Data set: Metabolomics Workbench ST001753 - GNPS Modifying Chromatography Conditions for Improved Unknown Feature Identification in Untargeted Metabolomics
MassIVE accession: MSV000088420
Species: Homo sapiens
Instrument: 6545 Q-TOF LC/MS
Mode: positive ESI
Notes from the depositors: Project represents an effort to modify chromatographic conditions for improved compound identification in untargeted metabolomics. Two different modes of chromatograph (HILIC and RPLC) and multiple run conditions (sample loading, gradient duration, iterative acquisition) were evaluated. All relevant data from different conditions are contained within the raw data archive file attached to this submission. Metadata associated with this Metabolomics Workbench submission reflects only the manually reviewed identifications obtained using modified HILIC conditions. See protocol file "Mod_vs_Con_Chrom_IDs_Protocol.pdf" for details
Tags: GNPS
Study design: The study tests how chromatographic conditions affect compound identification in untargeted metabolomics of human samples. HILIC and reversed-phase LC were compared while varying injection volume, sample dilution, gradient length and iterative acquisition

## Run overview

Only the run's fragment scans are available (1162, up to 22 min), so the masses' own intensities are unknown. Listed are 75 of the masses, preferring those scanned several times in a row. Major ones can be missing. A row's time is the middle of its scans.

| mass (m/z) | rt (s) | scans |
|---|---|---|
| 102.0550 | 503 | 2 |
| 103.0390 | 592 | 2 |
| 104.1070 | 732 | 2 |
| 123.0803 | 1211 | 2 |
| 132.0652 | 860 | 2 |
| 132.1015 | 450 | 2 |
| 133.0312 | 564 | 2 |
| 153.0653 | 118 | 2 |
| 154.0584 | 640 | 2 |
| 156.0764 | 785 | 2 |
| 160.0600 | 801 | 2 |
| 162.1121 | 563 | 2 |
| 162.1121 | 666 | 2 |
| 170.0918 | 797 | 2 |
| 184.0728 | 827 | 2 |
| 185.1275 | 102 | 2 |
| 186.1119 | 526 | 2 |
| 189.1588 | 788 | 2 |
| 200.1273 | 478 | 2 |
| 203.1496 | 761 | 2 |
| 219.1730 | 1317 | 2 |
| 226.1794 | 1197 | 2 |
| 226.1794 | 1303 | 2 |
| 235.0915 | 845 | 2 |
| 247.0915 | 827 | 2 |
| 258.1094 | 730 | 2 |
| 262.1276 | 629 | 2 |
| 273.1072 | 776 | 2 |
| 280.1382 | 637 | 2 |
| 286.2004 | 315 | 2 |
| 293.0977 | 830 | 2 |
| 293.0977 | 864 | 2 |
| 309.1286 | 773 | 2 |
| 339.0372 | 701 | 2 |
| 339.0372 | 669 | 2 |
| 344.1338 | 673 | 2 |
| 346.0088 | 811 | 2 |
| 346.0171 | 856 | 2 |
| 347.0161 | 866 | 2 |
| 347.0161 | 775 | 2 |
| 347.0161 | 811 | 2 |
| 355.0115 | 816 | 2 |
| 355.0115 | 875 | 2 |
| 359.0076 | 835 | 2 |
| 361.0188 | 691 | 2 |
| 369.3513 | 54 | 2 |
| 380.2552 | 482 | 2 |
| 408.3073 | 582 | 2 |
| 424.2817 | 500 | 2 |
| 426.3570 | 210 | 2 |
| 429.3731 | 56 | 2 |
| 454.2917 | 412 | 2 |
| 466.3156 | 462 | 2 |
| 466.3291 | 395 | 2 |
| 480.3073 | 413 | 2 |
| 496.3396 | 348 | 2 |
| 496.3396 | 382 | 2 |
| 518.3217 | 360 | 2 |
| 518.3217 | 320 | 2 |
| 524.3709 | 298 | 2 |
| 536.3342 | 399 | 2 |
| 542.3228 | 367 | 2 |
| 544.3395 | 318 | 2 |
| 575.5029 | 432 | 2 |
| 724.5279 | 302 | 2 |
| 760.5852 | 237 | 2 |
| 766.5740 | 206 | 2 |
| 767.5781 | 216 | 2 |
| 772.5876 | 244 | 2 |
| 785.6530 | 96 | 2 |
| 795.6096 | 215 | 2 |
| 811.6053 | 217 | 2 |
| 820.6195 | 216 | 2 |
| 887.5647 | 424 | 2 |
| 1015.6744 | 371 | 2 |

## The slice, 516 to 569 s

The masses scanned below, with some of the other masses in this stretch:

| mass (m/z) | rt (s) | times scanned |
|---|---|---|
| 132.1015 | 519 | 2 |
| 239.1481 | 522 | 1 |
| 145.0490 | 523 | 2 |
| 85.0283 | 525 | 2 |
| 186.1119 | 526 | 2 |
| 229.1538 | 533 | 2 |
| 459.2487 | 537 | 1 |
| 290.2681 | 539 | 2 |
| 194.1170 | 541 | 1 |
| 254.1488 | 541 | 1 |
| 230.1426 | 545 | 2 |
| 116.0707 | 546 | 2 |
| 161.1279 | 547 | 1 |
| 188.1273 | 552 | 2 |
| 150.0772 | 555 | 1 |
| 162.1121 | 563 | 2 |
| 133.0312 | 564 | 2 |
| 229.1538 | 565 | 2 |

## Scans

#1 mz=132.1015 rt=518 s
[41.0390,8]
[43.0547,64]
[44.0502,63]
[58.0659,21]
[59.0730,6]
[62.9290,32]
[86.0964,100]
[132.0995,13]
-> C6H14NO2+; most likely C6H13NO2 as [M+H]+. No structure assigned. Class: Carboxylic acids and derivatives.
Structure candidates for C6H13NO2 [M+H]+, most likely first: Leucine, CC(C)CC(N)C(=O)O: 41%; other: 59%
Assigned peaks: m/z 41.0390 C3H5+; m/z 43.0547 C3H7+; m/z 44.0502 C2H6N+; m/z 58.0659 C3H8N+; m/z 86.0964 C5H12N+

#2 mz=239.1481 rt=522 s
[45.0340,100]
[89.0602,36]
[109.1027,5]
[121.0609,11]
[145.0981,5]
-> [M+H]+ of C10H22O6, probably pentaethylene glycol, OCCOCCOCCOCCOCCO.
Structure candidates for C10H22O6 [M+H]+, most likely first: pentaethylene glycol, OCCOCCOCCOCCOCCO: 75%; other: 25%
Assigned peaks: m/z 45.0340 C2H5O+; m/z 89.0602 C4H9O2+

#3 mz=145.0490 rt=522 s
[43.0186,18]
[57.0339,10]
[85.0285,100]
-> Ion formula C6H9O4+; adduct and structure open.
Assigned peaks: m/z 43.0186 C2H3O+; m/z 57.0339 C3H5O+; m/z 85.0285 C4H5O2+

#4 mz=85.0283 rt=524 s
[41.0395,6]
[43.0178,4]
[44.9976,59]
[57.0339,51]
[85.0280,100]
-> Ion formula C4H5O2+; adduct and structure open. Possibly formed in the source.
Assigned peaks: m/z 41.0395 C3H5+; m/z 43.0178 C2H3O+; m/z 44.9976 CHO2+; m/z 57.0339 C3H5O+; m/z 85.0280 C4H5O2+ precursor

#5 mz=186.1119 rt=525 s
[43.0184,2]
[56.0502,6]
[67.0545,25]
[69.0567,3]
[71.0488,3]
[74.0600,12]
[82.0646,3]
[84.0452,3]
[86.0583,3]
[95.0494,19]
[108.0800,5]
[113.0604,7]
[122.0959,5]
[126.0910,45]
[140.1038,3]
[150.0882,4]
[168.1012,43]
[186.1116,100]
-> Ion formula C9H16NO3+; adduct and structure open.
Assigned peaks: m/z 43.0184 C2H3O+; m/z 56.0502 C3H6N+; m/z 67.0545 C5H7+; m/z 71.0488 C4H7O+; m/z 74.0600 C3H8NO+; m/z 82.0646 C5H8N+; m/z 84.0452 C4H6NO+; m/z 95.0494 C6H7O+; m/z 108.0800 C7H10N+; m/z 113.0604 C6H9O2+; m/z 122.0959 C8H12N+; m/z 126.0910 C7H12NO+; m/z 168.1012 C9H14NO2+; m/z 186.1116 C9H16NO3+ precursor

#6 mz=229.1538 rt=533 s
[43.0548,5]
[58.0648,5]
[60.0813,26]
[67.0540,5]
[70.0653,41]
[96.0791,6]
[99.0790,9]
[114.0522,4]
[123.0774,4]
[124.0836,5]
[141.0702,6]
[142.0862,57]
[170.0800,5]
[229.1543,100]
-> Tentatively Tmap, CC(C(=O)N1CCCC1C(=O)[O-])[N+](C)(C)C (C11H21N2O3, [M]+). Class: Carboxylic acids and derivatives.
Structure candidates for C11H20N2O3 [M]+, most likely first: Tmap, CC(C(=O)N1CCCC1C(=O)[O-])[N+](C)(C)C: 68%; other: 32%
Assigned peaks: m/z 43.0548 C3H7+; m/z 58.0648 C3H8N+; m/z 60.0813 C3H10N+; m/z 67.0540 C5H7+; m/z 70.0653 C4H8N+; m/z 142.0862 C7H12NO2+; m/z 170.0800 C8H12NO3+; m/z 229.1543 C11H21N2O3+ precursor

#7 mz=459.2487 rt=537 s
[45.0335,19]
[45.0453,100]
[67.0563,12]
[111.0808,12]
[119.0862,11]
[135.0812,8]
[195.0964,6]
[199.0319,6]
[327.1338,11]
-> Low-mass fragments fit 119.0862 C9H11+, 111.0808 C7H11O+, 45.0335 C2H5O+.

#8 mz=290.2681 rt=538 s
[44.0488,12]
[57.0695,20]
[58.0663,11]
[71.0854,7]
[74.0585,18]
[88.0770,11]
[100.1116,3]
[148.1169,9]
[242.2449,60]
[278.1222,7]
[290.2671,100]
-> Tentative composition C16H36NO3+. This spectrum alone may not be enough to confirm it.

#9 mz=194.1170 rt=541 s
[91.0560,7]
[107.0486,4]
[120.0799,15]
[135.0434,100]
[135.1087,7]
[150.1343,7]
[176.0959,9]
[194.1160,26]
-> C11H16NO2+; most likely C11H15NO2 as [M+H]+. No structure assigned.
Structure candidates for C11H15NO2 [M+H]+, most likely first: 2-phenyl-2-(propylamino)acetic acid, CCCNC(C(=O)O)c1ccccc1: 50%; Butyl 4-aminobenzoate, CCCCOC(=O)c1ccc(N)cc1: 7%; other: 43%
Assigned peaks: m/z 107.0486 C7H7O+; m/z 120.0799 C8H10N+; m/z 135.0434 C8H7O2+; m/z 194.1160 C11H16NO2+ precursor

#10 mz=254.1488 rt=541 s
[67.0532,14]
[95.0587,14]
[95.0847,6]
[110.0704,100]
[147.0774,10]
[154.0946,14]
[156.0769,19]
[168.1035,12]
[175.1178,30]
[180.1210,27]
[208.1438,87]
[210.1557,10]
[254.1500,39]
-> Mass differences fit CH2O2 to 208.1438. Low-mass fragments fit 110.0704 C5H8N3+, 95.0847 C7H11+, 67.0532 C5H7+. Possible markers: 110.0704 (histidine immonium).

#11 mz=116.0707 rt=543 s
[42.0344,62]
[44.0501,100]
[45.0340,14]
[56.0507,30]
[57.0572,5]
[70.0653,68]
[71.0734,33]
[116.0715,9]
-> Ion formula C5H10NO2+; adduct and structure open.
Assigned peaks: m/z 42.0344 C2H4N+; m/z 44.0501 C2H6N+; m/z 45.0340 C2H5O+; m/z 70.0653 C4H8N+; m/z 116.0715 C5H10NO2+ precursor

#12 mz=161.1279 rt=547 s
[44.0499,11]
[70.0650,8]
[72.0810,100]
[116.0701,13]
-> Ion formula C7H17N2O2+; adduct and structure open. Class: Carboxylic acids and derivatives.
Assigned peaks: m/z 44.0499 C2H6N+; m/z 70.0650 C4H8N+; m/z 72.0810 C4H10N+; m/z 116.0701 C5H10NO2+

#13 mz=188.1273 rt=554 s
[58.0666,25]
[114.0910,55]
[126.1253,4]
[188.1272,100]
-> Ion formula C9H18NO3+; adduct and structure open.
Assigned peaks: m/z 114.0910 C6H12NO+; m/z 188.1272 C9H18NO3+ precursor

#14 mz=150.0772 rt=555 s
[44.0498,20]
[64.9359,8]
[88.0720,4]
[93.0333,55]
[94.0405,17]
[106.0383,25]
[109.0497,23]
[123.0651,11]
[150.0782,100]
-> Tentative composition C6H8N5+.

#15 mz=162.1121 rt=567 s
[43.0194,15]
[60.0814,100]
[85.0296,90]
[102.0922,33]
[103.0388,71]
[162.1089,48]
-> [M]+, C7H16NO3, C(=O)(O)CC(O)C[N+](C)(C)C, Carnitine [level 2].
Assigned peaks: m/z 60.0814 C3H10N+ protonated trimethylamine; m/z 103.0388 C4H7O3+

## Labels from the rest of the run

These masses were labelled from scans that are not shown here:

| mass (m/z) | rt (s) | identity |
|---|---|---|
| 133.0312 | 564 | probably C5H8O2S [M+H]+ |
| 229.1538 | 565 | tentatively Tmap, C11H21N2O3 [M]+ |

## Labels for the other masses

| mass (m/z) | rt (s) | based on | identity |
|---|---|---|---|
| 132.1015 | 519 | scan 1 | probably C6H13NO2 [M+H]+ |
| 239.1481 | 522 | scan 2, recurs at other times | likely pentaethylene glycol, C10H22O6 [M+H]+, usually a lab contaminant (perhaps background, or a peak's tail) |
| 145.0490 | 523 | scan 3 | C6H9O4+ |
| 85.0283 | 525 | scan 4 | probably C4H5O2+ |
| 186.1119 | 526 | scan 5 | C9H16NO3+ |
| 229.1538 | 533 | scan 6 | tentatively Tmap, C11H21N2O3 [M]+ |
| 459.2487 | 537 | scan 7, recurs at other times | not assigned (perhaps background, or a peak's tail) |
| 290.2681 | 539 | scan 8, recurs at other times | tentatively C16H36NO3+ (perhaps background, or a peak's tail) |
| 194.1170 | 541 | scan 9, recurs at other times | probably C11H15NO2 [M+H]+ (perhaps background, or a peak's tail) |
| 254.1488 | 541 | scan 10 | not assigned |
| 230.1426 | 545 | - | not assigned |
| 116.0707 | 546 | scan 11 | C5H10NO2+ |
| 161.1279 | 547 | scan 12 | C7H17N2O2+ |
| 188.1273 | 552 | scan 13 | C9H18NO3+ |
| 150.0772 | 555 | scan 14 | tentatively C6H8N5+ |
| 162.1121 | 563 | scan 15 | putatively Carnitine, C7H16NO3 [M]+ |